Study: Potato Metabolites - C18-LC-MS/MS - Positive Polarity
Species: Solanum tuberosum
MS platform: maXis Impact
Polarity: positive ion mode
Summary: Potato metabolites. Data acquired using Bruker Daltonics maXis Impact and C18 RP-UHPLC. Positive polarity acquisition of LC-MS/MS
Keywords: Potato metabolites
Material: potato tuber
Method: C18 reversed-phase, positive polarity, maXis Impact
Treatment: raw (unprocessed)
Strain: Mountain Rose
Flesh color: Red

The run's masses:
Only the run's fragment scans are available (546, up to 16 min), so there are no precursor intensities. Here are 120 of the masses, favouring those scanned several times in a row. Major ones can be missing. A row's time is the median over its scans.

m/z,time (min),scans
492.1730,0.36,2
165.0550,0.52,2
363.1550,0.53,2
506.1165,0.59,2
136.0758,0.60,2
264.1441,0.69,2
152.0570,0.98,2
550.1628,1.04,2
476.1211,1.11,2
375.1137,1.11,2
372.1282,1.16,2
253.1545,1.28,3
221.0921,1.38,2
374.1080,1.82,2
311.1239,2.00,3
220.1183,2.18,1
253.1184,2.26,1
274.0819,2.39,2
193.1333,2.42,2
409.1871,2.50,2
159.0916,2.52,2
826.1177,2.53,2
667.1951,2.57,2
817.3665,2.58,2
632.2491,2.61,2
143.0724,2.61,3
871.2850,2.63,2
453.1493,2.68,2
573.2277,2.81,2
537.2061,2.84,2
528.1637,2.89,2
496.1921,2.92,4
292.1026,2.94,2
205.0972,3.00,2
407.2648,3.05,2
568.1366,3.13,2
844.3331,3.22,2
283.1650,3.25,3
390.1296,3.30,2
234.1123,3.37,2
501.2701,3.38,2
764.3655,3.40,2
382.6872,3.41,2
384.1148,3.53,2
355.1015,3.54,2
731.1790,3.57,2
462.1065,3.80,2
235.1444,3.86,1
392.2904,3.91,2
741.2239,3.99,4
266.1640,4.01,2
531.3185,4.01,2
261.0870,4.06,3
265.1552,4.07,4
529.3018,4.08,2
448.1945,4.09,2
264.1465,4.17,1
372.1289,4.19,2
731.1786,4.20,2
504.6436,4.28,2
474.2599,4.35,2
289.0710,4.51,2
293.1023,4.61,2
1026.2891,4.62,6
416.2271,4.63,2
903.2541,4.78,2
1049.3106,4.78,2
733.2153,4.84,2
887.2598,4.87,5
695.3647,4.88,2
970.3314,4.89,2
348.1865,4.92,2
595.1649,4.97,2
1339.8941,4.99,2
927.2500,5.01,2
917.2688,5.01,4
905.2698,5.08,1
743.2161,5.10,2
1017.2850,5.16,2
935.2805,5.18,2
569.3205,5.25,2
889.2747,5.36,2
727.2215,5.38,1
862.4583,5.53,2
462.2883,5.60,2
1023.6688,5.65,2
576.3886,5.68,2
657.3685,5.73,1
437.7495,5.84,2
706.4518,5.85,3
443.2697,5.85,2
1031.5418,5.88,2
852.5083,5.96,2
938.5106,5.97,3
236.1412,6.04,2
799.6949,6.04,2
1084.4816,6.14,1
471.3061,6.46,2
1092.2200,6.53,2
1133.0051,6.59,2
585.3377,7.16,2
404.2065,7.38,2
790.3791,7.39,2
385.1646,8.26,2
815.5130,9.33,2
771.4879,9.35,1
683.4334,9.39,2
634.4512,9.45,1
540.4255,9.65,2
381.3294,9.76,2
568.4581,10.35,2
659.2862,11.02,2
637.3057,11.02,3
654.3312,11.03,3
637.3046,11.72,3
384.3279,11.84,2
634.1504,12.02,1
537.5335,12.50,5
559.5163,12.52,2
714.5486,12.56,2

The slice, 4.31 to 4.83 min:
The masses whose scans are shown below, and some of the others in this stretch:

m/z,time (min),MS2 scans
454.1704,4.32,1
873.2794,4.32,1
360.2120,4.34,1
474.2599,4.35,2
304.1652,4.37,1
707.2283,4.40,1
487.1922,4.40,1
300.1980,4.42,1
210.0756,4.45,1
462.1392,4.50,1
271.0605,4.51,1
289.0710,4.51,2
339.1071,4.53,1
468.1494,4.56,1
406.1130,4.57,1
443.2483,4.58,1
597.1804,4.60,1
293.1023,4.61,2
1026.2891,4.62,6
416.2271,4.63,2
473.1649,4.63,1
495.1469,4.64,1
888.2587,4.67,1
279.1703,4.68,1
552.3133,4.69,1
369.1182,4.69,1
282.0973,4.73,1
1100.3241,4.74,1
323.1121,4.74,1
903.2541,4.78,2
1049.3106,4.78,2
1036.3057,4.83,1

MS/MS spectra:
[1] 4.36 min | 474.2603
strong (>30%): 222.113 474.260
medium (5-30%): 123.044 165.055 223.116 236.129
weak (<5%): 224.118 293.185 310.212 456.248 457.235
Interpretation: Likely Di-dihydrocaffeoyl spermidine, O=C(CCc1ccc(O)c(O)c1)NCCCCNCCCNC(=O)CCc1ccc(O)c(O)c1 (C25H35N3O6, [M+H]+). Class: Phenols.
Structure candidates for C25H35N3O6 [M+H]+, most likely first: Di-dihydrocaffeoyl spermidine, O=C(CCc1ccc(O)c(O)c1)NCCCCNCCCNC(=O)CCc1ccc(O)c(O)c1 (0.81) | NCCCCN(CCCNC(=O)CCc1ccc(O)c(O)c1)C(=O)CCc1ccc(O)c(O)c1 (0.06) | NCCCNCCCCN(C(=O)CCc1ccc(O)c(O)c1)C(=O)CCc1ccc(O)c(O)c1 (0.03) | NCCCN(CCCCNC(=O)CCc1ccc(O)c(O)c1)C(=O)CCc1ccc(O)c(O)c1 (0.03) | not listed (0.07)
Fragment ions: 474.260 C25H36N3O6+ (precursor) | 236.129 C13H18NO3+ (*CCCCNC(=O)CCc1ccc(O)c(O)c1) | 222.113 C12H16NO3+ (*CCCNC(=O)CCc1ccc(O)c(O)c1) | 165.055 C9H9O3+ (*C(=O)CCc1ccc(O)c(O)c1) | 123.044 C7H7O2+ (*Cc1ccc(O)c(O)c1)

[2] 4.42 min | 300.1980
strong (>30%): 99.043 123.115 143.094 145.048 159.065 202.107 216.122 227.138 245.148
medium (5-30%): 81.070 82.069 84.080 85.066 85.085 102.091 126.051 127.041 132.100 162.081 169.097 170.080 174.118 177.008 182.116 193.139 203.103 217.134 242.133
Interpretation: Small ions: 81.070 C6H9+. No formula scored well. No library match.

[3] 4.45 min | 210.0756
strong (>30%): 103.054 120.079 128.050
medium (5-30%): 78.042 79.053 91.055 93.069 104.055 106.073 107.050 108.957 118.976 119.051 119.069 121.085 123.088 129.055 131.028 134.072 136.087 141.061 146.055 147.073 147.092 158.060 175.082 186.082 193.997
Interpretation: C10H12NO4+; most likely C10H11NO4 as [M+H]+. No structure assigned. Class: Carboxylic acids and derivatives.
Structure candidates for C10H11NO4 [M+H]+, most likely first: 2-(carboxyamino)-3-phenylpropanoic acid, O=C(O)NC(Cc1ccccc1)C(=O)O (0.15) | not listed (0.85)
Fragment ions: 128.050 C9H6N+ | 107.050 C7H7O+ (C3H5NO3 lost) | 103.054 C8H7+ (C2H5NO4 lost) | 93.069 C7H9+ (C3H3NO4 lost) | 91.055 C7H7+ (C3H5NO4 lost)

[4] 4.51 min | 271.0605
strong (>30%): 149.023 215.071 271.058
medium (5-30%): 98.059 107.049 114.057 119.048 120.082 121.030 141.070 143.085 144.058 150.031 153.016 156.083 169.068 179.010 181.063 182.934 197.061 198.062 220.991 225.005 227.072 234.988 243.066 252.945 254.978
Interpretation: Precursor loses C2H2O3 to 197.061. Small ions: 141.070 C11H9+. No formula scored well. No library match.

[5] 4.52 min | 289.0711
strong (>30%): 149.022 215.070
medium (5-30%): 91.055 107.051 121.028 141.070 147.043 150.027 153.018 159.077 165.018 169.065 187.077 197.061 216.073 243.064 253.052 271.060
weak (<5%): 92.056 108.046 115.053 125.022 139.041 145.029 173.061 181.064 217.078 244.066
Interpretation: [M+H]+ of C15H12O6; a weak lead is Dihydrokaempferol, O=C1c2c(O)cc(O)cc2OC(c2ccc(O)cc2)C1O or something close to it.
Fragment ions: 271.060 C15H11O5+ (H2O lost) | 243.064 C14H11O4+ (CH2O2 lost) | 215.070 C13H11O3+ (C2H2O3 lost) | 181.064 C13H9O+ (C2H4O5 lost) | 169.065 C12H9O+ (C3H4O5 lost) | 165.018 C8H5O4+ (C7H8O2 lost) | 153.018 C7H5O4+ (C8H8O2 lost) | 147.043 C9H7O2+ (C6H6O4 lost) | 145.029 C9H5O2+ (C6H8O4 lost) | 141.070 C11H9+ (C4H4O6 lost) | 121.028 C7H5O2+ (C8H8O4 lost)

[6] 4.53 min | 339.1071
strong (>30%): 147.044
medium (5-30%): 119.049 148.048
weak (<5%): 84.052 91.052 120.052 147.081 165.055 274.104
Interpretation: No formula scored well. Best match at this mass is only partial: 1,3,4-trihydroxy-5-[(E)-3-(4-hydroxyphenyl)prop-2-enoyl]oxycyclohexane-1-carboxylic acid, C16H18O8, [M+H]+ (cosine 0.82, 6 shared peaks).

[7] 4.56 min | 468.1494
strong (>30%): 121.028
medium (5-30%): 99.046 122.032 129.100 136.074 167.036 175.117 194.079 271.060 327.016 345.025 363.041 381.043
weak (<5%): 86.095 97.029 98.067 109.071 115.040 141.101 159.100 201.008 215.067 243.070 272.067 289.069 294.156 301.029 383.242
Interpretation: C21H26NO11+; most likely C21H22O11 as [M+NH4]+. No structure assigned.
Fragment ions: 381.043 C16H13O11+ (C5H13N lost) | 289.069 C15H13O6+ (C6H13NO5 lost) | 271.060 C15H11O5+ (C6H15NO6 lost) | 121.028 C7H5O2+ | 115.040 C5H7O3+

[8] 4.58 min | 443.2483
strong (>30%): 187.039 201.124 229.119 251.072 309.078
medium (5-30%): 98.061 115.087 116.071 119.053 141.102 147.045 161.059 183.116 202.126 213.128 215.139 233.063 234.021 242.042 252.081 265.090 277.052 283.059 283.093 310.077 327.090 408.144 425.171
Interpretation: Small ions: 116.071 C5H10NO2+, 115.087 C5H11N2O+, 98.061 C5H8NO+. No formula scored well. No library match.

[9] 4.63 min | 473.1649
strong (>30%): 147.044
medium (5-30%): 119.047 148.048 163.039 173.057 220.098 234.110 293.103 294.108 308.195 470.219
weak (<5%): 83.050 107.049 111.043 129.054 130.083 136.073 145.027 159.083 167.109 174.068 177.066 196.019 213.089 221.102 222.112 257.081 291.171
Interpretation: C21H29O12+; most likely C21H28O12 as [M+H]+. No structure assigned.
Structure candidates for C21H28O12 [M+H]+, most likely first: CC1OC(OCC2OC(O)C(O)C(O)C2O)C(O)C(O)C1OC(=O)C=Cc1ccc(O)cc1 (in silico) (0.07) | CC1OC(OCC2OC(O)C(O)C(O)C2O)C(OC(=O)C=Cc2ccc(O)cc2)C(O)C1O (in silico) (0.04) | not listed (0.89)
Fragment ions: 293.103 C15H17O6+ (C6H12O6 lost) | 163.039 C9H7O3+ | 147.044 C9H7O2+

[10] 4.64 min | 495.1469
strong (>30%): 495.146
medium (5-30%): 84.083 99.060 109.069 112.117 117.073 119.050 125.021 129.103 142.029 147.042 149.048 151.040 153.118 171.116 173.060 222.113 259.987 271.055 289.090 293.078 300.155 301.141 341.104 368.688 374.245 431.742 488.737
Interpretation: Appears at about the same time as scan 9, and the two masses fit one molecule, C21H28O12, as [M+H]+ there and [M+Na]+ here. Going by this scan only: Small ions: 171.116 C13H15+. No formula scored well. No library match.

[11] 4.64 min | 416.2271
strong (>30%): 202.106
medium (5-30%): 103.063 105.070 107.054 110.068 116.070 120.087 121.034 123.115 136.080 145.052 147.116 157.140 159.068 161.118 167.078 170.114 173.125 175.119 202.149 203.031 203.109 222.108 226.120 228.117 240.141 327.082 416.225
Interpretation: C20H34NO8+; most likely C20H33NO8 as [M+H]+. No structure assigned. A better scan would help confirm this.
Structure candidates for C20H33NO8 [M+H]+, most likely first: COC(=O)CCC(=O)OCCN1C(C)(C)CC(OC(=O)CCC(=O)O)CC1(C)C (in silico) (0.16) | not listed (0.84)
Fragment ions: 416.225 C20H34NO8+ (precursor) | 202.106 C9H16NO4+ | 147.116 C11H15+ | 145.052 C9H7NO+• | 116.070 C5H10NO2+ | 105.070 C8H9+

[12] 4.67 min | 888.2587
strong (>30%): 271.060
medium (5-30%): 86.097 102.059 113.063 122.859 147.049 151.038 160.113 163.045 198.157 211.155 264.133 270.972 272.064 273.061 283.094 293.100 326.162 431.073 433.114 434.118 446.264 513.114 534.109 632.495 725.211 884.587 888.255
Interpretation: Best ion formula, uncertain: C42H47O21+. The selected precursor is its M+1 isotope peak.

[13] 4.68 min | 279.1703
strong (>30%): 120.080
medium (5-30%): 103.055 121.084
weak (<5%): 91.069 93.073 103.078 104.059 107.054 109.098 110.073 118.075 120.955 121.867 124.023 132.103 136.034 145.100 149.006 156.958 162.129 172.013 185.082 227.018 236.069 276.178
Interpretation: C15H23N2O3+; most likely C15H22N2O3 as [M+H]+. No structure assigned. Class: Carboxylic acids and derivatives. A better scan would help confirm this.
Structure candidates for C15H22N2O3 [M+H]+, most likely first: H-Phe-Leu-OH, CC(C)CC(NC(=O)C(N)Cc1ccccc1)C(=O)O (0.04) | H-Ile-Phe, CCC(C)C(N)C(=O)NC(Cc1ccccc1)C(=O)O (0.03) | H-Leu-Phe-OH, CC(C)CC(N)C(=O)NC(Cc1ccccc1)C(=O)O (0.03) | not listed (0.90)
Fragment ions: 120.080 C8H10N+ (C7H13NO3 lost)

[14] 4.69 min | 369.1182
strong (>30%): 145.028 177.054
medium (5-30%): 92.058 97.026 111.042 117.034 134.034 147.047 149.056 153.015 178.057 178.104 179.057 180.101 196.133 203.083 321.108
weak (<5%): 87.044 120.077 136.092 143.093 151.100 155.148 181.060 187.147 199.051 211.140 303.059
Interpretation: Tentatively 3-O-Feruloylquinic acid, COc1cc(C=CC(=O)OC2CC(O)(C(=O)O)CC(O)C2O)ccc1O (C17H20O9, [M+H]+). Class: Cinnamic acids and derivatives.
Structure candidates for C17H20O9 [M+H]+, most likely first: 3-O-Feruloylquinic acid, COc1cc(C=CC(=O)OC2CC(O)(C(=O)O)CC(O)C2O)ccc1O (0.58) | 4-Feruloylquinic acid, COc1cc(C=CC(=O)OC2C(O)CC(O)(C(=O)O)CC2O)ccc1O (0.08) | COc1cc(C=CC(=O)OC2CC(O)(OC=O)CC(O)C2O)ccc1O (0.05) | COc1cc(C=CC(=O)OC2CCC(O)(O)C(O)(C(=O)O)C2)ccc1O (0.05) | not listed (0.24)
Fragment ions: 177.054 C10H9O3+ (C7H12O6 lost) | 145.028 C9H5O2+ | 117.034 C8H5O+ | 87.044 C4H7O2+

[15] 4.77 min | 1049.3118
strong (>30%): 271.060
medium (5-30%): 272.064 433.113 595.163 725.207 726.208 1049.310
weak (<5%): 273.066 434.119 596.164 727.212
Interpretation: C48H57O26+; most likely C48H57O26 as [M]+. No structure assigned.
Fragment ions: 1049.310 C48H57O26+ (precursor) | 725.207 C36H37O16+ | 433.113 C21H21O10+ | 271.060 C15H11O5+

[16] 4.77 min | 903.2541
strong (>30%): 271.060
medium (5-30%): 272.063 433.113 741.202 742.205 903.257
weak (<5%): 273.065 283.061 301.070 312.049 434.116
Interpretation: C42H47O22+; most likely C42H47O22 as [M]+. No structure assigned. Class: Flavonoids.
Structure candidates, most likely first: O=C(C=Cc1ccc(O)cc1)OCC1OC(Oc2cc3c(OC4OC(CO)C(O)C(O)C4O)cc(=O)cc-3oc2-c2ccc(O)cc2)C(OC2OC(CO)C(O)C(O)C2O)C(O)C1O as [M+H]+ (0.05) | O=C(C=Cc1ccc(O)cc1)OCC1OC(OC2C(Oc3cc4c(OC5OC(CO)C(O)C(O)C5O)cc(O)cc4[o+]c3-c3ccc(O)cc3)OC(CO)C(O)C2O)C(O)C(O)C1O as [M]+ (0.05) | not listed (0.90)
Fragment ions: 903.257 C42H47O22+ (precursor) | 741.202 C36H37O17+ (C6H10O5 lost) | 433.113 C21H21O10+ | 271.060 C15H11O5+

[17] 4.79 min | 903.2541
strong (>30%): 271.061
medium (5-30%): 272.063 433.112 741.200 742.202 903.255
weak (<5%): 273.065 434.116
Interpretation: C42H47O22+; most likely C42H47O22 as [M]+. No structure assigned. Class: Flavonoids.
Structure candidates, most likely first: O=C(C=Cc1ccc(O)cc1)OCC1OC(Oc2cc3c(OC4OC(CO)C(O)C(O)C4O)cc(=O)cc-3oc2-c2ccc(O)cc2)C(OC2OC(CO)C(O)C(O)C2O)C(O)C1O as [M+H]+ (0.05) | O=C(C=Cc1ccc(O)cc1)OCC1OC(OC2C(Oc3cc4c(OC5OC(CO)C(O)C(O)C5O)cc(O)cc4[o+]c3-c3ccc(O)cc3)OC(CO)C(O)C2O)C(O)C(O)C1O as [M]+ (0.05) | not listed (0.90)
Fragment ions: 903.255 C42H47O22+ (precursor) | 741.200 C36H37O17+ (C6H10O5 lost) | 433.112 C21H21O10+ | 271.061 C15H11O5+

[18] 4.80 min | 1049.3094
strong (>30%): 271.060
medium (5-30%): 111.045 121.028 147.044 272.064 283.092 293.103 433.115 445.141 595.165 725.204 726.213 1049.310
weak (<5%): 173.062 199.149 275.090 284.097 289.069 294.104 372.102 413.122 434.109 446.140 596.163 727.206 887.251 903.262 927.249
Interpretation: C48H57O26+; most likely C48H57O26 as [M]+. No structure assigned.
Fragment ions: 1049.310 C48H57O26+ (precursor) | 726.213 C36H38O16+• | 725.204 C36H37O16+ | 595.165 C27H31O15+ | 445.141 C30H21O4+ | 433.115 C21H21O10+ | 293.103 C15H17O6+ | 275.090 C15H15O5+ | 271.060 C15H11O5+ | 147.044 C9H7O2+ | 121.028 C7H5O2+ | 111.045 C6H7O2+

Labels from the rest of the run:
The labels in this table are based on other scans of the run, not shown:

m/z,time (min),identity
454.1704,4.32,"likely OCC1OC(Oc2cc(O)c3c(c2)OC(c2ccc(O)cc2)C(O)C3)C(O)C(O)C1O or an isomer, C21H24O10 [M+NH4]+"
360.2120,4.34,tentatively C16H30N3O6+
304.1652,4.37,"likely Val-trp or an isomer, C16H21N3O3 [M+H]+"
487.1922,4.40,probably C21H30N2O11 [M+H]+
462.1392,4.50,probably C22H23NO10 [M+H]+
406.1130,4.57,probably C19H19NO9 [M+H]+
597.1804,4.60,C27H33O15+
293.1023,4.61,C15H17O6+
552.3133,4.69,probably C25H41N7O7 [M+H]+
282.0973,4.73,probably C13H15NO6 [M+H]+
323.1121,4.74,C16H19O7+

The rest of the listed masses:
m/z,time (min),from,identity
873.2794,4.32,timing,probably [2M+H]+ of the molecule that gives 454.1704 (C21H24O10)
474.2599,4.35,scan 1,"likely Di-dihydrocaffeoyl spermidine, C25H35N3O6 [M+H]+"
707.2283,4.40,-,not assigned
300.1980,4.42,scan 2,not assigned
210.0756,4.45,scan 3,probably C10H11NO4 [M+H]+
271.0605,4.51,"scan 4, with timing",probably [M+H-H2O]+ of the molecule that gives 289.0710 (tentatively Dihydrokaempferol or an isomer)
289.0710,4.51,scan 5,"tentatively Dihydrokaempferol or an isomer, C15H12O6 [M+H]+"
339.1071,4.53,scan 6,not assigned
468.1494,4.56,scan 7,probably C21H22O11 [M+NH4]+
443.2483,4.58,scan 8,not assigned
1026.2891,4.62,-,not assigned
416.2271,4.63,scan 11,probably C20H33NO8 [M+H]+
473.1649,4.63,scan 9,probably C21H28O12 [M+H]+
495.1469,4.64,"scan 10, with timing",probably [M+Na]+ of the molecule that gives 473.1649 (C21H28O12)
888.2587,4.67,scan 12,perhaps an isotope peak of C42H47O21+
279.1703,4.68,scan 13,probably C15H22N2O3 [M+H]+
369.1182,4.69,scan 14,"tentatively 3-O-Feruloylquinic acid, C17H20O9 [M+H]+"
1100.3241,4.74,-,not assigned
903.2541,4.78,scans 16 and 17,probably C42H47O22 [M]+
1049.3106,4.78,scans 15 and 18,probably C48H57O26 [M]+
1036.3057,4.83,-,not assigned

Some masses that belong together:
- At 4.32 min, 2 masses probably come from one molecule, likely OCC1OC(Oc2cc(O)c3c(c2)OC(c2ccc(O)cc2)C(O)C3)C(O)C(O)C1O or an isomer (C21H24O10): 454.1704 [M+NH4]+ and 873.2794 [2M+H]+.
- At 4.51 min, 2 masses probably come from one molecule, tentatively Dihydrokaempferol or an isomer (C15H12O6): 289.0710 [M+H]+ and 271.0605 [M+H-H2O]+.
- At 4.63 min, 2 masses probably come from one molecule, C21H28O12: 473.1649 [M+H]+ and 495.1469 [M+Na]+.